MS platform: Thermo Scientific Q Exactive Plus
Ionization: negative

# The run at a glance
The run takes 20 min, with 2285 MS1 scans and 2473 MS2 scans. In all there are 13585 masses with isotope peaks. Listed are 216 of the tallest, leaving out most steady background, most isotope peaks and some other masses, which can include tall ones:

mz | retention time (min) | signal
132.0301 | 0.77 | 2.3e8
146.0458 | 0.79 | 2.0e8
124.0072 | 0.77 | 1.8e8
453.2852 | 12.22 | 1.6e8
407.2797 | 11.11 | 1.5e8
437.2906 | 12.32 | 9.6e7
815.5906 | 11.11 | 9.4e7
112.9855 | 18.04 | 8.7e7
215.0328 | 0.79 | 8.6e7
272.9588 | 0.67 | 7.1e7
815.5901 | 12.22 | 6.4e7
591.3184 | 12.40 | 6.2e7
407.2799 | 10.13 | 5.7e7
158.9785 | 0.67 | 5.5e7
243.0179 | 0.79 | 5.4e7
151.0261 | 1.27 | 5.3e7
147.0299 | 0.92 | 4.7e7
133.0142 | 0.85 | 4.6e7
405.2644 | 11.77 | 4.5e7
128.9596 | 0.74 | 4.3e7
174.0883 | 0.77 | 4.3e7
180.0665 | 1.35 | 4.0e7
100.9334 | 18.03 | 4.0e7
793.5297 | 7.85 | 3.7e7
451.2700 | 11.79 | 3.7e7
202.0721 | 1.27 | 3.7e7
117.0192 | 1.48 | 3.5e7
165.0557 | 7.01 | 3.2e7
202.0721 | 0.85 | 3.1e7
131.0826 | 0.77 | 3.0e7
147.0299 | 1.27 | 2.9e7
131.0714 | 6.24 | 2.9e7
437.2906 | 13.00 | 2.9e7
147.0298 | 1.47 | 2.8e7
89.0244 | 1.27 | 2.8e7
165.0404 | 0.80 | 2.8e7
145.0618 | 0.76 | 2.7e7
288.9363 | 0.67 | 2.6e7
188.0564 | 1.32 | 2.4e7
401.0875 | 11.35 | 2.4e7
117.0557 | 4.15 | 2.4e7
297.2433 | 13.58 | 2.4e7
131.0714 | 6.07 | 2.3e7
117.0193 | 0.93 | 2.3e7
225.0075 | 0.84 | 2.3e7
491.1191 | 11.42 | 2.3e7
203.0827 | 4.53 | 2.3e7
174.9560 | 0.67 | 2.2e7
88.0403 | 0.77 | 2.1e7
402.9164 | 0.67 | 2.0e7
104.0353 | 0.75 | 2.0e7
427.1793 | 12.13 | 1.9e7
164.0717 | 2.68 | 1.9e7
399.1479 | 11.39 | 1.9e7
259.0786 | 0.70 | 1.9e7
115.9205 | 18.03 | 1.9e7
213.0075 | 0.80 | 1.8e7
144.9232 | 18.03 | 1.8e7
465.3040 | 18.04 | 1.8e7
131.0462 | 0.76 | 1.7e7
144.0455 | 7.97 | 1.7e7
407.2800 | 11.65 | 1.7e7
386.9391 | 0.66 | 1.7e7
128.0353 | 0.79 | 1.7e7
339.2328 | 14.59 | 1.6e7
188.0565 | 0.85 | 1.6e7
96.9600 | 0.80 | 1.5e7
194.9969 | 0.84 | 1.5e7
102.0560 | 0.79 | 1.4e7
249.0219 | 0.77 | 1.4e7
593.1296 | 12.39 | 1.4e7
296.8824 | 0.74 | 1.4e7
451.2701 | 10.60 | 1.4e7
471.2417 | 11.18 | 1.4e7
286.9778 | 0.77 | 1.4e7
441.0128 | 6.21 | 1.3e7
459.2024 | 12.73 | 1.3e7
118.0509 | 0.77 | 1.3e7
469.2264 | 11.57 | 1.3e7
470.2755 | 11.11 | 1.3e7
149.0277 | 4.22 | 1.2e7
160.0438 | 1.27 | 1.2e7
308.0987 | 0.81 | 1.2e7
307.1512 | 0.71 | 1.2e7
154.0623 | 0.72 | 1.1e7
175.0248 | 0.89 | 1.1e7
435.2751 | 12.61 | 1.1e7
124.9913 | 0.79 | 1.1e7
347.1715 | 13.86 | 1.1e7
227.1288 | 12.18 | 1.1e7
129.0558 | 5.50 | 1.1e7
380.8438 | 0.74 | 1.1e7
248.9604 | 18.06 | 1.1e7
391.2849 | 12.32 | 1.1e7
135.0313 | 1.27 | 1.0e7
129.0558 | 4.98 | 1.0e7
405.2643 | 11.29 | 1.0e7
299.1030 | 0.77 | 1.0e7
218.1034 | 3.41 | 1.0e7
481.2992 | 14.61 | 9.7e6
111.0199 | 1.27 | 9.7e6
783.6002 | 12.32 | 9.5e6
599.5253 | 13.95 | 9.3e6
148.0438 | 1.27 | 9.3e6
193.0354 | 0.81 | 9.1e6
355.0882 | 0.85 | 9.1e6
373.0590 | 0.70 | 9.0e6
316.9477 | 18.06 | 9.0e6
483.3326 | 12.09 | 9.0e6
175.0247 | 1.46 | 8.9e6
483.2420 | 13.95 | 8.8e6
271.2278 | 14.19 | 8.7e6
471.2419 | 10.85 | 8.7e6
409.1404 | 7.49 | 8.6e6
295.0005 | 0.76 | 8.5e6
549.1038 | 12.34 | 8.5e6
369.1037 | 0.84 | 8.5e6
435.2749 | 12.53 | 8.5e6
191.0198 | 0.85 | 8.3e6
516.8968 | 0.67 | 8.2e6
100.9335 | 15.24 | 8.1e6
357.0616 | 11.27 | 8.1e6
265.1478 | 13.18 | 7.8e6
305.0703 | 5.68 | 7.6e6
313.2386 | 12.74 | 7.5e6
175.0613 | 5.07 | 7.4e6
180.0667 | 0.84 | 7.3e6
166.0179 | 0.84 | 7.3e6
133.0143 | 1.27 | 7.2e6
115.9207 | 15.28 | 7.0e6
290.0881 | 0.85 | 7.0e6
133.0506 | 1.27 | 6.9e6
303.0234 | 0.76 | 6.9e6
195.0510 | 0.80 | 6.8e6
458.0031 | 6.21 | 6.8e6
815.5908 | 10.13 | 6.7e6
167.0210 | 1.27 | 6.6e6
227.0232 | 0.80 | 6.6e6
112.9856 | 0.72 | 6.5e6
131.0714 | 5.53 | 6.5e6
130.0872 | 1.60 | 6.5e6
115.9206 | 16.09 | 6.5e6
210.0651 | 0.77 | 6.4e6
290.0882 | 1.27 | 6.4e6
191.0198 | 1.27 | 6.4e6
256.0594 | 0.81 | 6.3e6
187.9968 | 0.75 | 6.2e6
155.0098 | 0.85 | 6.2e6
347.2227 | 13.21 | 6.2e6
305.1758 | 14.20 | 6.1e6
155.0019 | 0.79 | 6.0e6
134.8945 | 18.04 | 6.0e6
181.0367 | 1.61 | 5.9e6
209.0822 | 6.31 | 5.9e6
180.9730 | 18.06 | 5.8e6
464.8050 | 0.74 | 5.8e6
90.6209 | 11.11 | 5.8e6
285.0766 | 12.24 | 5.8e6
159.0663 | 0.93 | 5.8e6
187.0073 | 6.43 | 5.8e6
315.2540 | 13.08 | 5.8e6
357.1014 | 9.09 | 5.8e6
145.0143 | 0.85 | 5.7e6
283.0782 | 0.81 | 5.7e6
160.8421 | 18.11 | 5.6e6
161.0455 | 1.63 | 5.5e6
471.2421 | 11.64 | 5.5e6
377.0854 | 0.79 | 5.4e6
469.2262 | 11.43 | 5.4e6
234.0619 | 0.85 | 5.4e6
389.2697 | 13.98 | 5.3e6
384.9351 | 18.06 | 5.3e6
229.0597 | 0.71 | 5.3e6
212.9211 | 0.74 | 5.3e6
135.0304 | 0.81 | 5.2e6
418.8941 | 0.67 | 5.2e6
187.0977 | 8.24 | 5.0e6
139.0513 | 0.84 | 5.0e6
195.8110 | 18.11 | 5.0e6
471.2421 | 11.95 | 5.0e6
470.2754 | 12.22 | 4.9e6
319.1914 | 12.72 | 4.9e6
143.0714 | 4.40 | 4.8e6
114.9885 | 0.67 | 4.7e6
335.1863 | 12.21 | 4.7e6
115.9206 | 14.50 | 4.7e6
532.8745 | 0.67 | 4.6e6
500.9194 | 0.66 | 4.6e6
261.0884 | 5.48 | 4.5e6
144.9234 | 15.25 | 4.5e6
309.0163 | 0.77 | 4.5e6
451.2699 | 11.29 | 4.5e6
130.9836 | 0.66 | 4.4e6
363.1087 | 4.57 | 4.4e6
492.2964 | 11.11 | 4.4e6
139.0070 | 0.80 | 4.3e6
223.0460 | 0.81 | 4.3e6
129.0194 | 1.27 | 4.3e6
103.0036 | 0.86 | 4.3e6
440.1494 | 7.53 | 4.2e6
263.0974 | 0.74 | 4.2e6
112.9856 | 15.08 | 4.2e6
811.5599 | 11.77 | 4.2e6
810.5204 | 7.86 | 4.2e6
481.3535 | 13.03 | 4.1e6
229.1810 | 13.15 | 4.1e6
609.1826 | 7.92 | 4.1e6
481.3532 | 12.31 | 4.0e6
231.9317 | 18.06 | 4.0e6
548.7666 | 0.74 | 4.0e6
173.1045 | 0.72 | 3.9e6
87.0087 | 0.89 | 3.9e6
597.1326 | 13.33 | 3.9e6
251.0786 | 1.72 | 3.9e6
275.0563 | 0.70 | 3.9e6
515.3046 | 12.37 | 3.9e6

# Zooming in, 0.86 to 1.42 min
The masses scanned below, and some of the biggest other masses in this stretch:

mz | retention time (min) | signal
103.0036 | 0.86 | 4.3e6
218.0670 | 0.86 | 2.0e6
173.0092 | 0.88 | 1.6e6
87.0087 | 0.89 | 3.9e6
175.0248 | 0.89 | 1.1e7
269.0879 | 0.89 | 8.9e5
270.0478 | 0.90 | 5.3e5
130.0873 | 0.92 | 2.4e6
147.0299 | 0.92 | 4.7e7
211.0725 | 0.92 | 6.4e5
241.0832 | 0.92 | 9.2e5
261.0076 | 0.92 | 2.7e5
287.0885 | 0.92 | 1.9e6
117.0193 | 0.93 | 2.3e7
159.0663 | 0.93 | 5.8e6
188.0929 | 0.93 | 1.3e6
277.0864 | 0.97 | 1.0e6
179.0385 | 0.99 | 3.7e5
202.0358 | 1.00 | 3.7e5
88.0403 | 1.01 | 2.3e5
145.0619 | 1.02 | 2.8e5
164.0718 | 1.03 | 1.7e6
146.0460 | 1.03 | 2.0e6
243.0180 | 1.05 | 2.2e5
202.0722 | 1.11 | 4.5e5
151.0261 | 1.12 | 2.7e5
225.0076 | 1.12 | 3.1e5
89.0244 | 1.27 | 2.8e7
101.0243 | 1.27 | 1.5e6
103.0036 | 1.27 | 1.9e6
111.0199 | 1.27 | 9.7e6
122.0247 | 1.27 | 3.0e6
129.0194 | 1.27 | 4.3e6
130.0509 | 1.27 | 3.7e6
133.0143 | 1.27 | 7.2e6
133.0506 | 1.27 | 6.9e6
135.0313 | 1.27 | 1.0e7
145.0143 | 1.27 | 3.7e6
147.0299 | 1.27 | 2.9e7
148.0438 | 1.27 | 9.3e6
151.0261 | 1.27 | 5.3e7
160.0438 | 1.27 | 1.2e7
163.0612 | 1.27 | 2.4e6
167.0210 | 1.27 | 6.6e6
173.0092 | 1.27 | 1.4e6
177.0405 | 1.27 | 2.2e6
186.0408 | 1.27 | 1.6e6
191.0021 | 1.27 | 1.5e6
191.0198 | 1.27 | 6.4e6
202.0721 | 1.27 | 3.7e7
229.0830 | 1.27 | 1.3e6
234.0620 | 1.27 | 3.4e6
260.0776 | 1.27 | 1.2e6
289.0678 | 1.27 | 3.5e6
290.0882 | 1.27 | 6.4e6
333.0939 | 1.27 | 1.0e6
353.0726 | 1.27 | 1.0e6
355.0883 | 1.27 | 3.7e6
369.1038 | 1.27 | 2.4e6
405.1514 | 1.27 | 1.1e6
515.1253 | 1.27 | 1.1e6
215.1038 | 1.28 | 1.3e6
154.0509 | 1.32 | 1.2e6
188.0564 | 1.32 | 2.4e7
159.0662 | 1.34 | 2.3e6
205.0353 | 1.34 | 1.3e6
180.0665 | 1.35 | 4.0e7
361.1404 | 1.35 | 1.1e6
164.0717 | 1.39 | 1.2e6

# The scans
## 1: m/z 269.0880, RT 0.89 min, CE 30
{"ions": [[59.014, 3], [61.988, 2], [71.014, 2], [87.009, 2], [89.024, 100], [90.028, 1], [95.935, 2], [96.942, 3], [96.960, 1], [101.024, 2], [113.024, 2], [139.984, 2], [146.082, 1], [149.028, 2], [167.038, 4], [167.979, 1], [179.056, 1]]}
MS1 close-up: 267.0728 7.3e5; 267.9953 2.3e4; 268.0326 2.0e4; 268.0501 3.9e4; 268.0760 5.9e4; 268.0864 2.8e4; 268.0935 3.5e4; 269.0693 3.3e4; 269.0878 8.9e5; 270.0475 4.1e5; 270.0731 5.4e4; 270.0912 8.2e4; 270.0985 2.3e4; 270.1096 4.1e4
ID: Ion formula C9H17O9-; adduct and structure open.
Peak assignments:
  89.024 = C3H5O3-

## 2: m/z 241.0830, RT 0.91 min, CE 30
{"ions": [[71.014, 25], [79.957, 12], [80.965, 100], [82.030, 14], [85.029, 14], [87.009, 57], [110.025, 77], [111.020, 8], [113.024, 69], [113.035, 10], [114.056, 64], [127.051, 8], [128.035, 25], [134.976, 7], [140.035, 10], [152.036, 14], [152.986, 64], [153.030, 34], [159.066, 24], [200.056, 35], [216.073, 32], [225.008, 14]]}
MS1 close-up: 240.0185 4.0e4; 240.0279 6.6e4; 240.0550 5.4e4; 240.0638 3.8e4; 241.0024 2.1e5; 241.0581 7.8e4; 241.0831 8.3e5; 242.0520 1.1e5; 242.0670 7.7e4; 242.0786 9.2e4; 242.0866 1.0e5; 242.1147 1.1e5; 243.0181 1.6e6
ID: Ion formula probably C10H13N2O5-. This scan alone may not settle the call.
Peak assignments:
  71.014 = C3H3O2-
  82.030 = C4H4NO-
  85.029 = C4H5O2-
  87.009 = C3H3O3-
  110.025 = C5H4NO2-
  111.020 = C4H3N2O2-
  113.024 = C5H5O3-
  113.035 = C4H5N2O2-
  114.056 = C5H8NO2-
  127.051 = C5H7N2O2-
  128.035 = C5H6NO3-
  140.035 = C6H6NO3-
  152.036 = C7H6NO3-
  153.030 = C6H5N2O3-
  159.066 = C7H11O4-
  200.056 = C8H10NO5-

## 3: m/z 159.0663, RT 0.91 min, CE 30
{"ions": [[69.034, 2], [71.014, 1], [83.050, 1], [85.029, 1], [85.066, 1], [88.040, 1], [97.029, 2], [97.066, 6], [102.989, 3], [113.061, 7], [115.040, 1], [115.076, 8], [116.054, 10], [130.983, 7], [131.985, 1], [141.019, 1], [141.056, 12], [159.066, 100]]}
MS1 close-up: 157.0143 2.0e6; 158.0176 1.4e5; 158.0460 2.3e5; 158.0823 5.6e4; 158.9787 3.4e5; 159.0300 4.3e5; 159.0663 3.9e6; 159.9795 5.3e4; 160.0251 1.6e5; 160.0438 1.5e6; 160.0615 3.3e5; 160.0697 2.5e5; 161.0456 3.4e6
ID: Ion formula C7H11O4-; adduct and structure open.
Peak assignments:
  69.034 = C4H5O-
  71.014 = C3H3O2-
  83.050 = C5H7O-
  85.029 = C4H5O2-
  85.066 = C5H9O-
  97.029 = C5H5O2-
  97.066 = C6H9O-
  113.061 = C6H9O2-
  115.040 = C5H7O3-
  115.076 = C6H11O2-
  141.056 = C7H9O3-
  159.066 = C7H11O4- precursor

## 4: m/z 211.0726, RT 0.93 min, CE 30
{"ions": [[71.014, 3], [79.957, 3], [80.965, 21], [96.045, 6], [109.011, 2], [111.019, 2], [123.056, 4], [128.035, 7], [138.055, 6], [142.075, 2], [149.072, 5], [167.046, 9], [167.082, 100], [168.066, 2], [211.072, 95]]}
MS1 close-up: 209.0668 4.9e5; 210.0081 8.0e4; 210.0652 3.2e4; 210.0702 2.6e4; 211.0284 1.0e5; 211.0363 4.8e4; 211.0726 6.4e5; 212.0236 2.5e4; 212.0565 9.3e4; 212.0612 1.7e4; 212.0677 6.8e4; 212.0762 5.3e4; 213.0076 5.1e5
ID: Ion C9H11N2O4-, likely [M-H]- of C9H12N2O4; structure open.
Peak assignments:
  96.045 = C5H6NO-
  128.035 = C5H6NO3-
  138.055 = C7H8NO2-
  149.072 = C8H9N2O-
  167.046 = C7H7N2O3-
  167.082 = C8H11N2O2-
  211.072 = C9H11N2O4- precursor

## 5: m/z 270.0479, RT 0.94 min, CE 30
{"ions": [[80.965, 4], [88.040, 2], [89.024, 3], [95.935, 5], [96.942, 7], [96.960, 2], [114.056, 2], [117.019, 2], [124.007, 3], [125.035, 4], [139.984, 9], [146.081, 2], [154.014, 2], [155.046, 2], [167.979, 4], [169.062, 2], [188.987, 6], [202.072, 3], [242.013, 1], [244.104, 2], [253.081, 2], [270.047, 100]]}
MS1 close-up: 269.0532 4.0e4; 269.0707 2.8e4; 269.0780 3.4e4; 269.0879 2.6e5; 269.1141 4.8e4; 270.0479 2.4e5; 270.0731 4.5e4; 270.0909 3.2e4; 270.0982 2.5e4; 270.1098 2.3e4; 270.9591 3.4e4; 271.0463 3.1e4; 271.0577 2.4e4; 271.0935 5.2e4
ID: Unknown.

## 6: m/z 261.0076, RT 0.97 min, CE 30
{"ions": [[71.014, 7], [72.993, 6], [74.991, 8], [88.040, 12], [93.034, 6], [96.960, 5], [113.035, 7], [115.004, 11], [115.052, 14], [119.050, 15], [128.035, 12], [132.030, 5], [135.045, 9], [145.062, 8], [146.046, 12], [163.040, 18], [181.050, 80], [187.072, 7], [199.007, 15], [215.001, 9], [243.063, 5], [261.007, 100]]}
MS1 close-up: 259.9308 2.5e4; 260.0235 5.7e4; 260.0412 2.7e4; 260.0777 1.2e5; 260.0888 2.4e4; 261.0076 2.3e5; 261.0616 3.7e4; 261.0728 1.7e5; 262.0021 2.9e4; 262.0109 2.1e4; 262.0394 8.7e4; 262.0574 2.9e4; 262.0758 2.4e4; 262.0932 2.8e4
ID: Ion formula C9H9O7S-; adduct and structure open.
Peak assignments:
  71.014 = C3H3O2-
  72.993 = C2HO3-
  74.991 = C2H3OS-
  93.034 = C6H5O-
  96.960 = HO4S-
  115.004 = C4H3O4-
  119.050 = C8H7O-
  135.045 = C8H7O2-
  163.040 = C9H7O3-
  181.050 = C9H9O4-
  199.007 = C8H7O4S-
  215.001 = C8H7O5S-
  261.007 = C9H9O7S- precursor

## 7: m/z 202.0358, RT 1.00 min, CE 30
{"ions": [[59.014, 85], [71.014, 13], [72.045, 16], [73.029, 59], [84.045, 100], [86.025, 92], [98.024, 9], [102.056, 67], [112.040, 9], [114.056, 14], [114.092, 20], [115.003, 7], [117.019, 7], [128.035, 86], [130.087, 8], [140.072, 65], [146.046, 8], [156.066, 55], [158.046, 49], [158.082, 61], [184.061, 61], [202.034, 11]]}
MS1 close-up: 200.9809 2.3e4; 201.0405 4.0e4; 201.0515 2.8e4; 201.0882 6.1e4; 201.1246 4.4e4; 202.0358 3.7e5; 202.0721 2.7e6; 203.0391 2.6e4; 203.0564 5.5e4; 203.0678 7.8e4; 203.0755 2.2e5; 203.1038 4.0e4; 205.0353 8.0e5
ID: Ion formula C7H8NO6-; adduct and structure open.
Peak assignments:
  59.014 = C2H3O2-
  71.014 = C3H3O2-
  72.045 = C3H6NO-
  73.029 = C3H5O2-
  84.045 = C4H6NO-
  86.025 = C3H4NO2-
  98.024 = C4H4NO2-
  102.056 = C4H8NO2-
  112.040 = C5H6NO2-
  114.056 = C5H8NO2-
  115.003 = C4H3O4-
  117.019 = C4H5O4-
  128.035 = C5H6NO3-
  146.046 = C5H8NO4-
  158.046 = C6H8NO4-
  202.034 = C7H8NO6- precursor

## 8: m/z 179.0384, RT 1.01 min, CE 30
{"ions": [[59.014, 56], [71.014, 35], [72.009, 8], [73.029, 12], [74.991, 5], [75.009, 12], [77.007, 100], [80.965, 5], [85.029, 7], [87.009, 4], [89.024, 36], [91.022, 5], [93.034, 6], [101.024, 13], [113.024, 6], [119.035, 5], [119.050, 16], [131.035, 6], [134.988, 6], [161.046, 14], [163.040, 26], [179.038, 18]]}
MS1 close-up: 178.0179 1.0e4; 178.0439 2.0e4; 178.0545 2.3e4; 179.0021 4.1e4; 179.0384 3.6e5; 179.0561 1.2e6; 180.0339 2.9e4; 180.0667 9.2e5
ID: Ion formula C6H11O4S-; adduct and structure open.
Peak assignments:
  59.014 = C2H3O2-
  71.014 = C3H3O2-
  73.029 = C3H5O2-
  74.991 = C2H3OS-
  75.009 = C2H3O3-
  77.007 = C2H5OS-
  80.965 = HO3S-
  85.029 = C4H5O2-
  87.009 = C3H3O3-
  89.024 = C3H5O3-
  91.022 = C3H7OS-
  93.034 = C6H5O-
  101.024 = C4H5O3-
  113.024 = C5H5O3-
  119.035 = C4H7O4-
  131.035 = C5H7O4-
  179.038 = C6H11O4S- precursor

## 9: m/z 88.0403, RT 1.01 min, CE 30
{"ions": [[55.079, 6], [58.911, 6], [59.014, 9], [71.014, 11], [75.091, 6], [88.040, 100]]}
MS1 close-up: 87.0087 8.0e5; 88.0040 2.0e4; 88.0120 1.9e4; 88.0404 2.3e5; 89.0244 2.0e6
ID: Ion formula C3H6NO2-; adduct and structure open. Possibly formed in the source.
Peak assignments:
  59.014 = C2H3O2-
  71.014 = C3H3O2-
  88.040 = C3H6NO2- precursor

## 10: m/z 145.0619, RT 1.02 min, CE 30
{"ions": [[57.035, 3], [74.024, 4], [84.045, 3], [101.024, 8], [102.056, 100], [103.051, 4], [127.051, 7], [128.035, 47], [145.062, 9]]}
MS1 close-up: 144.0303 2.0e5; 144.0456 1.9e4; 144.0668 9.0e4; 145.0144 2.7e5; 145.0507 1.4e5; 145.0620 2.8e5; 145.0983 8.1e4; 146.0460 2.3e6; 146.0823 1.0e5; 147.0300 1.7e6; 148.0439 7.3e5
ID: Ion formula C5H9N2O3-; adduct and structure open.
Peak assignments:
  74.024 = C2H4NO2-
  101.024 = C4H5O3-
  102.056 = C4H8NO2-
  103.051 = C3H7N2O2-
  127.051 = C5H7N2O2-
  128.035 = C5H6NO3-
  145.062 = C5H9N2O3- precursor

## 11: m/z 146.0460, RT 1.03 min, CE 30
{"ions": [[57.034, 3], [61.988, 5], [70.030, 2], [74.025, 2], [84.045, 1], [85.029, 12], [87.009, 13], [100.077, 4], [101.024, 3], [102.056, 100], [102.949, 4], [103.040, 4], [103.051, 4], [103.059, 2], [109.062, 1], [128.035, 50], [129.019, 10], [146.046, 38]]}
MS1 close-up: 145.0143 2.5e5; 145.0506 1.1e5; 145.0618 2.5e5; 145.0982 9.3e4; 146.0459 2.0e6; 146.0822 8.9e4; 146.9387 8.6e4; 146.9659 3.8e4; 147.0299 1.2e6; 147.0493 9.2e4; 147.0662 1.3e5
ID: Ion formula C5H8NO4-; adduct and structure open. Likely class: Carboxylic acids and derivatives.
Peak assignments:
  85.029 = C4H5O2-
  87.009 = C3H3O3-
  102.056 = C4H8NO2-
  128.035 = C5H6NO3-
  129.019 = C5H5O4-
  146.046 = C5H8NO4- precursor

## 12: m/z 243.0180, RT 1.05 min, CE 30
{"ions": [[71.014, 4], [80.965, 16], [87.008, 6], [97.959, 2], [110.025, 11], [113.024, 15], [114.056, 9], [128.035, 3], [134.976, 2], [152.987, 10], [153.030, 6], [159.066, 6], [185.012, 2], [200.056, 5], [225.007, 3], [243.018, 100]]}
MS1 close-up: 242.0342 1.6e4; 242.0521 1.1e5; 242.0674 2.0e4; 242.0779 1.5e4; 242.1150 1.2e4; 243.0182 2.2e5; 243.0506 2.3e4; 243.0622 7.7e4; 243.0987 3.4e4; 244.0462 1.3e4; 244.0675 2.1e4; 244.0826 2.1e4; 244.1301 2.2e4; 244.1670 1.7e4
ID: Ion formula C6H11O8S-; adduct and structure open.
Peak assignments:
  71.014 = C3H3O2-
  80.965 = HO3S-
  87.008 = C3H3O3-
  113.024 = C5H5O3-
  134.976 = C3H3O4S-
  152.987 = C3H5O5S-
  185.012 = C4H9O6S-
  225.007 = C6H9O7S-
  243.018 = C6H11O8S- precursor
Possible structures for C6H12O8S [M-H]- (probability):
  Sulfoquinovose, O=S(=O)(O)CC1OC(O)C(O)C(O)C1O (0.28)
  6-deoxy-6-sulfo-fructofuranose, O=S(=O)(O)CC1OC(O)(CO)C(O)C1O (0.07)
  O=S(O)OCC1OC(O)C(O)C(O)C1O (0.05)
  not listed (0.60)

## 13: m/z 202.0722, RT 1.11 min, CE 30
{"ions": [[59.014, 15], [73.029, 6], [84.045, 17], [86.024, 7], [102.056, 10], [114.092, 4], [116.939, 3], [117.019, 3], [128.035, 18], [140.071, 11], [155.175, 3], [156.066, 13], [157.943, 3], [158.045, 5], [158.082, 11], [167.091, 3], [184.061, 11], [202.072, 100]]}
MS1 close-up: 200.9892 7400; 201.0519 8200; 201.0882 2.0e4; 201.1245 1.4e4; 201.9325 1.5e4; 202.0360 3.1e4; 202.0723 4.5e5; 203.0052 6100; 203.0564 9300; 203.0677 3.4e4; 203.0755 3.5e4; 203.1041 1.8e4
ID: Ion formula C8H12NO5-; adduct and structure open.
Peak assignments:
  59.014 = C2H3O2-
  73.029 = C3H5O2-
  84.045 = C4H6NO-
  86.024 = C3H4NO2-
  102.056 = C4H8NO2-
  114.092 = C6H12NO-
  117.019 = C4H5O4-
  128.035 = C5H6NO3-
  140.071 = C7H10NO2-
  156.066 = C7H10NO3-
  158.045 = C6H8NO4-
  158.082 = C7H12NO3-
  184.061 = C8H10NO4-
  202.072 = C8H12NO5- precursor

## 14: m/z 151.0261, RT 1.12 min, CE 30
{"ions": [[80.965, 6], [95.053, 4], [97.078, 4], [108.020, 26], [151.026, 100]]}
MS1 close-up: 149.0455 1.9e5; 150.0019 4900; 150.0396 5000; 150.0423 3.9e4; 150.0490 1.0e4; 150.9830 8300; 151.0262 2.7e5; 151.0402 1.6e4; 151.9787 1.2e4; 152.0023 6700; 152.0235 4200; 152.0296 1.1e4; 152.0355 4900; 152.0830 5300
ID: Ion formula C5H3N4O2-; adduct and structure open.
Peak assignments:
  108.020 = C4H2N3O-
  151.026 = C5H3N4O2- precursor

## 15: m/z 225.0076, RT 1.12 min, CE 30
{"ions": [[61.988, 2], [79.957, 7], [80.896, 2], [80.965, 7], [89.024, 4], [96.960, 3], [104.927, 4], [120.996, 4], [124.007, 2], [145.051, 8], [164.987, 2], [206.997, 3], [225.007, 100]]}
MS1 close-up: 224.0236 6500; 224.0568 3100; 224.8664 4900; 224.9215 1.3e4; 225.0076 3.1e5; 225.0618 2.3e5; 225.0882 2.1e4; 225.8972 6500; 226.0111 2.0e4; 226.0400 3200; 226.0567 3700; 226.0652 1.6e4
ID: Ion formula C6H9O7S-; adduct and structure open.
Peak assignments:
  80.965 = HO3S-
  89.024 = C3H5O3-
  96.960 = HO4S-
  120.996 = C3H5O3S-
  145.051 = C6H9O4-
  164.987 = C4H5O5S-
  206.997 = C6H7O6S-
  225.007 = C6H9O7S- precursor

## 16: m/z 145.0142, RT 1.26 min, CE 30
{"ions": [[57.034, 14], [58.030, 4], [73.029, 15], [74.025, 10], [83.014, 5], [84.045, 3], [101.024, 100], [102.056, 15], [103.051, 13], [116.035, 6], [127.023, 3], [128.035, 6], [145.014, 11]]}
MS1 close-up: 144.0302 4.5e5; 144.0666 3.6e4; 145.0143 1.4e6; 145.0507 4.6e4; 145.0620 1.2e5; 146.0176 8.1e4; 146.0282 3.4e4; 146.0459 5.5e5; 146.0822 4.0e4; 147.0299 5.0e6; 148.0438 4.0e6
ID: Ion formula C5H5O5-; adduct and structure open. This ion alone may not settle the call.
Peak assignments:
  57.034 = C3H5O-
  73.029 = C3H5O2-
  83.014 = C4H3O2-
  101.024 = C4H5O3-
  145.014 = C5H5O5- precursor

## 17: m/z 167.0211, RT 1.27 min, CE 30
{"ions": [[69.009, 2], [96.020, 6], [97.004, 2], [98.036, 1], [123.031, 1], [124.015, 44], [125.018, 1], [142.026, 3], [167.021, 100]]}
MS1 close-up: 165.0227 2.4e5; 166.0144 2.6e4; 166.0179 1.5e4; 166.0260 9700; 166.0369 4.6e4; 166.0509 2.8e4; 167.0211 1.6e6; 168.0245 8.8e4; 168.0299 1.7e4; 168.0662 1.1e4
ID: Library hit: Uric acid; C5H4N4O3; [M-H]-; O=c1[nH]c(=O)c2[nH]c(=O)[nH]c2[nH]1. Compound class: Imidazopyrimidines.
Peak assignments:
  69.009 = C2HN2O-
  96.020 = C3H2N3O-
  97.004 = C3HN2O2-
  123.031 = C4H3N4O-
  124.015 = C4H2N3O2-
  167.021 = C5H3N4O3- precursor

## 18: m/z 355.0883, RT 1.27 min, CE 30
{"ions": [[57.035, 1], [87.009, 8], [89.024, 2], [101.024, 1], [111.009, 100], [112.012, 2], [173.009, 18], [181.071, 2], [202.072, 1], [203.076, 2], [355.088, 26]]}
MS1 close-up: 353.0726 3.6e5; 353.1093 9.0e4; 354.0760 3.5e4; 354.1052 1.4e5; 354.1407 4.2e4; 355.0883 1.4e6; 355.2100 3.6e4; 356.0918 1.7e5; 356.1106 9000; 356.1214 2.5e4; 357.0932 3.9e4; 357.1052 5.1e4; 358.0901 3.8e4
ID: Ion C12H19O12-, likely [M-H]- of C12H20O12; structure open. Likely class: Carboxylic acids and derivatives.
Peak assignments:
  87.009 = C3H3O3-
  111.009 = C5H3O3-
  173.009 = C6H5O6-
  355.088 = C12H19O12- precursor
Possible structures for C12H20O12 [M-H]- (probability):
  O=C(O)CC(O)(CC(=O)OCC(O)C(O)C(O)C(O)CO)C(=O)O (0.26)
  O=C(O)CC(O)(CC(=O)OC(C(O)CO)C(O)C(O)CO)C(=O)O (0.07)
  not listed (0.67)

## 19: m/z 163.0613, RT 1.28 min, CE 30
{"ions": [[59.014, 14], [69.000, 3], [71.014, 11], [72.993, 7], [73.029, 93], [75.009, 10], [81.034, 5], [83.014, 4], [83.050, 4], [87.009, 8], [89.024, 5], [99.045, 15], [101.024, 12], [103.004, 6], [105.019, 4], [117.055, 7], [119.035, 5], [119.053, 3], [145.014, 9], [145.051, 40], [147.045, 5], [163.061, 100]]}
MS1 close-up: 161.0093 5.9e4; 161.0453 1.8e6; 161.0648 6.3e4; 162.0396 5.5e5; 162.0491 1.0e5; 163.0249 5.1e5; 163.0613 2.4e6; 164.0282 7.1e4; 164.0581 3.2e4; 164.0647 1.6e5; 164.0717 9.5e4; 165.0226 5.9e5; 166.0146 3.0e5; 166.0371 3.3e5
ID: Ion formula C6H11O5-; adduct and structure open.
Peak assignments:
  59.014 = C2H3O2-
  71.014 = C3H3O2-
  72.993 = C2HO3-
  73.029 = C3H5O2-
  75.009 = C2H3O3-
  81.034 = C5H5O-
  83.014 = C4H3O2-
  87.009 = C3H3O3-
  89.024 = C3H5O3-
  99.045 = C5H7O2-
  101.024 = C4H5O3-
  103.004 = C3H3O4-
  105.019 = C3H5O4-
  117.055 = C5H9O3-
  119.035 = C4H7O4-
  145.051 = C6H9O4-
  163.061 = C6H11O5- precursor

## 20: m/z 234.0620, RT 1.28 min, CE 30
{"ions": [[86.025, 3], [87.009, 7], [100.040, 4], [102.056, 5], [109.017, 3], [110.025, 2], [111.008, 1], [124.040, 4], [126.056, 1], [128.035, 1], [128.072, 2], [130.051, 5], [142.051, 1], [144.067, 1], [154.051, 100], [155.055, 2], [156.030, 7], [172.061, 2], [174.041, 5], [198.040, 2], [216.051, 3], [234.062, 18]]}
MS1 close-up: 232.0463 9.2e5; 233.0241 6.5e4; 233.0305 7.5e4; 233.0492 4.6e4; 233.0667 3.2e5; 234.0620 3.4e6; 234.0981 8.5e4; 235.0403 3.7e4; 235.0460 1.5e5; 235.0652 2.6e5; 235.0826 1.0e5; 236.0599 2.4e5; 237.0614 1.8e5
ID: Ion formula C8H12NO7-; adduct and structure open.
Peak assignments:
  87.009 = C3H3O3-
  100.040 = C4H6NO2-
  102.056 = C4H8NO2-
  130.051 = C5H8NO3-
  154.051 = C7H8NO3-
  156.030 = C6H6NO4-
  174.041 = C6H8NO5-
  234.062 = C8H12NO7- precursor

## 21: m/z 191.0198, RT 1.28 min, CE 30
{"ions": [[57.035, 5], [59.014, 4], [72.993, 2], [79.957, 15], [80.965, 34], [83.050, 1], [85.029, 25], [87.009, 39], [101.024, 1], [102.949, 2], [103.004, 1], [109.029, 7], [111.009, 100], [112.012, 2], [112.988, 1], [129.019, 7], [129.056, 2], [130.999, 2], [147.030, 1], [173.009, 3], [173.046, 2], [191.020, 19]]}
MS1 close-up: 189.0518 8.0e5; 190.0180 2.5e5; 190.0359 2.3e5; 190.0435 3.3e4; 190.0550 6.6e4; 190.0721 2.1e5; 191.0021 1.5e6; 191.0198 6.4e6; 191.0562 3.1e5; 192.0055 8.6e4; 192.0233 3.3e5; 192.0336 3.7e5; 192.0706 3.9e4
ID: Ion formula C6H7O7-; adduct and structure open. Likely class: Carboxylic acids and derivatives.
Peak assignments:
  57.035 = C3H5O-
  85.029 = C4H5O2-
  87.009 = C3H3O3-
  111.009 = C5H3O3-
  129.019 = C5H5O4-
  191.020 = C6H7O7- precursor

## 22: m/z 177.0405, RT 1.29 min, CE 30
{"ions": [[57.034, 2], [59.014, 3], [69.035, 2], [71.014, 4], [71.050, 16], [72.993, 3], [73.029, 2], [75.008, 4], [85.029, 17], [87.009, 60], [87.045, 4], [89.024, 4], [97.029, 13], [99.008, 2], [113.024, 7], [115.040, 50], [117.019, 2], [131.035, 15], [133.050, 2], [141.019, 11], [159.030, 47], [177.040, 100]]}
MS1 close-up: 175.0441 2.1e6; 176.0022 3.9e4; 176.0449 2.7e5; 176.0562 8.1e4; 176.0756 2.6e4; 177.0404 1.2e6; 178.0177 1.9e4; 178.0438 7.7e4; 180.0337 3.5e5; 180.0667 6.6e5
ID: Ion formula C6H9O6-; adduct and structure open. This scan alone may not settle the call.
Peak assignments:
  59.014 = C2H3O2-
  71.014 = C3H3O2-
  71.050 = C4H7O-
  72.993 = C2HO3-
  75.008 = C2H3O3-
  85.029 = C4H5O2-
  87.009 = C3H3O3-
  87.045 = C4H7O2-
  89.024 = C3H5O3-
  97.029 = C5H5O2-
  113.024 = C5H5O3-
  115.040 = C5H7O3-
  131.035 = C5H7O4-
  141.019 = C6H5O4-
  159.030 = C6H7O5-
  177.040 = C6H9O6- precursor

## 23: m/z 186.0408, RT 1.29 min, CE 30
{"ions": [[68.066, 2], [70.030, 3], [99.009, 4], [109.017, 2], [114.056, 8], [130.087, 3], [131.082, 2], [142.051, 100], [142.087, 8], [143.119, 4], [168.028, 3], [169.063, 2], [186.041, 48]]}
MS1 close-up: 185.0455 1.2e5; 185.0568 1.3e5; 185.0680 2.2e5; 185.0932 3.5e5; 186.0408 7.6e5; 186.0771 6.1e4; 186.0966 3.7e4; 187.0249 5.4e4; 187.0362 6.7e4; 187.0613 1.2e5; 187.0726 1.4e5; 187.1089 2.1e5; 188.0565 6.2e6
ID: Ion C7H8NO5-, likely [M-H]- of C7H9NO5; structure open. Likely class: Carboxylic acids and derivatives.
Peak assignments:
  99.009 = C4H3O3-
  114.056 = C5H8NO2-
  142.051 = C6H8NO3-
  186.041 = C7H8NO5- precursor
Possible structures for C7H9NO5 [M-H]- (probability):
  6-oxopiperidine-2,4-dicarboxylic acid, O=C1CC(C(=O)O)CC(C(=O)O)N1 (0.18)
  6-oxopiperidine-2,3-dicarboxylic acid, O=C1CCC(C(=O)O)C(C(=O)O)N1 (0.07)
  O=C(O)C(=O)C1CNC(C(=O)O)C1 (in silico) (0.04)
  not listed (0.71)

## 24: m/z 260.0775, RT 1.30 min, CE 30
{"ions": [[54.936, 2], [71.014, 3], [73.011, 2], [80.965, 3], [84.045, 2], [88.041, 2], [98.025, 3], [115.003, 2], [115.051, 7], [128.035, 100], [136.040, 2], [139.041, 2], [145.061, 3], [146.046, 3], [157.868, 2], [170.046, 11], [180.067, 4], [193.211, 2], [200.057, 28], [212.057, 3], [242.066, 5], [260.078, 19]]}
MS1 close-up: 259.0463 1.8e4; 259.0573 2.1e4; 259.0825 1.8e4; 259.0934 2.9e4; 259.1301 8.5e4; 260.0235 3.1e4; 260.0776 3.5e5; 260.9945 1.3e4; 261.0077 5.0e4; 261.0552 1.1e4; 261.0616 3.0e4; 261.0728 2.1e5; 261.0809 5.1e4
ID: Ion formula C10H14NO7-; adduct and structure open. Likely class: Carboxylic acids and derivatives.
Peak assignments:
  128.035 = C5H6NO3-
  170.046 = C7H8NO4-
  200.057 = C8H10NO5-
  242.066 = C10H12NO6-
  260.078 = C10H14NO7- precursor

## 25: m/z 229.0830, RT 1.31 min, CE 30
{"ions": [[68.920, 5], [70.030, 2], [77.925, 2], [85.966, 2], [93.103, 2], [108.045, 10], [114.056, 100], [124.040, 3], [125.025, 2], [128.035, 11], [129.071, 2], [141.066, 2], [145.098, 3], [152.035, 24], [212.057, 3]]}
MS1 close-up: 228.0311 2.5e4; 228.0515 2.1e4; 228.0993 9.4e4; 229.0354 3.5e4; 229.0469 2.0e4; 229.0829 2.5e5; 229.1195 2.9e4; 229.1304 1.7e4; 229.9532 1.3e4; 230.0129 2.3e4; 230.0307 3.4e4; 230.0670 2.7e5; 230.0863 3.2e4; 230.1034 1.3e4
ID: Ion C9H13N2O5-, likely [M-H]- of C9H14N2O5; structure open. Likely class: Carboxylic acids and derivatives.
Peak assignments:
  108.045 = C6H6NO-
  114.056 = C5H8NO2-
  128.035 = C5H6NO3-
  152.035 = C7H6NO3-
Possible structures for C9H14N2O5 [M-H]- (probability):
  Aspartyl-proline, NC(CC(=O)O)C(=O)N1CCCC1C(=O)O (0.48)
  not listed (0.52)

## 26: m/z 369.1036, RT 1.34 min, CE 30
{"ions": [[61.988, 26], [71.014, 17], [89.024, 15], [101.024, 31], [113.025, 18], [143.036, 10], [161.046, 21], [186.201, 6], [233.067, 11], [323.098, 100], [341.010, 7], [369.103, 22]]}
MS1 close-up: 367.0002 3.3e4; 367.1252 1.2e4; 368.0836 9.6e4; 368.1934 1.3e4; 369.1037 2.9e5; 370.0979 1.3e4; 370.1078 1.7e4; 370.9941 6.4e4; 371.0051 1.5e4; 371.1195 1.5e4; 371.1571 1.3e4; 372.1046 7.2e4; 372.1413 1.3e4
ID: Ion formula C13H21O12-; adduct and structure open.
Peak assignments:
  71.014 = C3H3O2-
  89.024 = C3H5O3-
  101.024 = C4H5O3-
  113.025 = C5H5O3-
  143.036 = C6H7O4-
  161.046 = C6H9O5-
  233.067 = C9H13O7-
  323.098 = C12H19O10-
  369.103 = C13H21O12- precursor

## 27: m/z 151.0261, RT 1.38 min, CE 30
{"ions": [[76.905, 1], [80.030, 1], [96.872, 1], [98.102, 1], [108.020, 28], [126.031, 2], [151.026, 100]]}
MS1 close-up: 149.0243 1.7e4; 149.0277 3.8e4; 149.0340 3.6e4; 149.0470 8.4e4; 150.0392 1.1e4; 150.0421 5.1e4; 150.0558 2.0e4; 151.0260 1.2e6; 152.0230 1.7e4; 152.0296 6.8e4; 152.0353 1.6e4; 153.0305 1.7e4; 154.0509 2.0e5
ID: Ion formula C5H3N4O2-; adduct and structure open. Possibly formed in the source.
Peak assignments:
  108.020 = C4H2N3O-
  151.026 = C5H3N4O2- precursor

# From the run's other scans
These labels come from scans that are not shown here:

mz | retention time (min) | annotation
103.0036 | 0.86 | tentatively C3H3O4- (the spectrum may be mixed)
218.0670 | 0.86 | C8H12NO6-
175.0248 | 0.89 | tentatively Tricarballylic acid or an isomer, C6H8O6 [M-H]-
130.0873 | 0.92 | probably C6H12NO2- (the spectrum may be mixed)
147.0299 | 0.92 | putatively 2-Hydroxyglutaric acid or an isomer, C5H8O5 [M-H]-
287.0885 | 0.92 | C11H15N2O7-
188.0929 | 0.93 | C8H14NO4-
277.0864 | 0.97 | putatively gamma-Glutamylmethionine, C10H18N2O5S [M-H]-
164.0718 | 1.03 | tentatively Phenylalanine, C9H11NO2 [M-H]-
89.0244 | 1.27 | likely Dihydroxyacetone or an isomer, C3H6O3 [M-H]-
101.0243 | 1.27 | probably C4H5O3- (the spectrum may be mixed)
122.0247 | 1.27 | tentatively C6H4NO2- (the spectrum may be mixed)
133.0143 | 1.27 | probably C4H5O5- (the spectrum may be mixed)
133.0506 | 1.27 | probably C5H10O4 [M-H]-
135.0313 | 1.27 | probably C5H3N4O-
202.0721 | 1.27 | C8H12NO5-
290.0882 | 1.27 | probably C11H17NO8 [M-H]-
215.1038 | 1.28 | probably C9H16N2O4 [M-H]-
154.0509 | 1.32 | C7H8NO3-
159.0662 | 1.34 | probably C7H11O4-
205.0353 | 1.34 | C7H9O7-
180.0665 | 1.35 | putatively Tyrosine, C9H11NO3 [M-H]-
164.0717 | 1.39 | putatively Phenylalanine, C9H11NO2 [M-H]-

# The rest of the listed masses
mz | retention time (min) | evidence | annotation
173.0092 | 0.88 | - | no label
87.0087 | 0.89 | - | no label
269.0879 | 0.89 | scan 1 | C9H17O9-
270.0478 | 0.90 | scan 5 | no label
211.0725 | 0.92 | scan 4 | probably C9H12N2O4 [M-H]-
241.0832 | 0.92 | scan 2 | tentatively C10H13N2O5-
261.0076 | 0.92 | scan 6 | C9H9O7S-
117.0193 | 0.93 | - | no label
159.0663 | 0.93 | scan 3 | C7H11O4-
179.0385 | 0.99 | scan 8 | C6H11O4S-
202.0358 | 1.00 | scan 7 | C7H8NO6-
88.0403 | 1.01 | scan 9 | C3H6NO2-
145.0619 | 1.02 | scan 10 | C5H9N2O3-
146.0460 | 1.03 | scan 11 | C5H8NO4-
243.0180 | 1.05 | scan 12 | C6H11O8S-
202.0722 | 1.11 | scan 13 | C8H12NO5-
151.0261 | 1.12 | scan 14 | C5H3N4O2-
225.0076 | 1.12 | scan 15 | C6H9O7S-
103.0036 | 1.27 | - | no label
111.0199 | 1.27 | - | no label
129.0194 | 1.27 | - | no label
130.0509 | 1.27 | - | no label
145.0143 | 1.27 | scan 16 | probably C5H5O5-
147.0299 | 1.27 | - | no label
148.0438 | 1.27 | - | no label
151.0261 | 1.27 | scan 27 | C5H3N4O2-
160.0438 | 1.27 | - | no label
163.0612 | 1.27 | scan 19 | C6H11O5-
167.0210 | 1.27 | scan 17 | putatively Uric acid, C5H4N4O3 [M-H]-
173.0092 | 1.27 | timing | probably an in-source fragment of the molecule that gives 355.0883 (C12H20O12)
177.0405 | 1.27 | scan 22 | probably C6H9O6-
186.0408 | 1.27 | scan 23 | probably C7H9NO5 [M-H]-
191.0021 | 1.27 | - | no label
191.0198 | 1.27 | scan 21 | C6H7O7-
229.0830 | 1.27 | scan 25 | probably C9H14N2O5 [M-H]-
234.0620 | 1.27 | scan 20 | C8H12NO7-
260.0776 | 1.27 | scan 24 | C10H14NO7-
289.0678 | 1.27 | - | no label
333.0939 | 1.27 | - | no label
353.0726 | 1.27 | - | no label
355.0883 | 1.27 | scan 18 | probably C12H20O12 [M-H]-
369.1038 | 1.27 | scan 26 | C13H21O12-
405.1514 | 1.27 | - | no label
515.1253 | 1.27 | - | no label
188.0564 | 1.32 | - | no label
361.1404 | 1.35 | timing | probably [2M-H]- of the molecule that gives 180.0665 (putatively Tyrosine)

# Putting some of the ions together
- At 1.27 min, 2 masses probably come from one molecule, C12H20O12: 355.0883 [M-H]- and 173.0092 fragment.
- At 1.35 min, 2 masses probably come from one molecule, putatively Tyrosine (C9H11NO3): 180.0665 [M-H]- and 361.1404 [2M-H]-.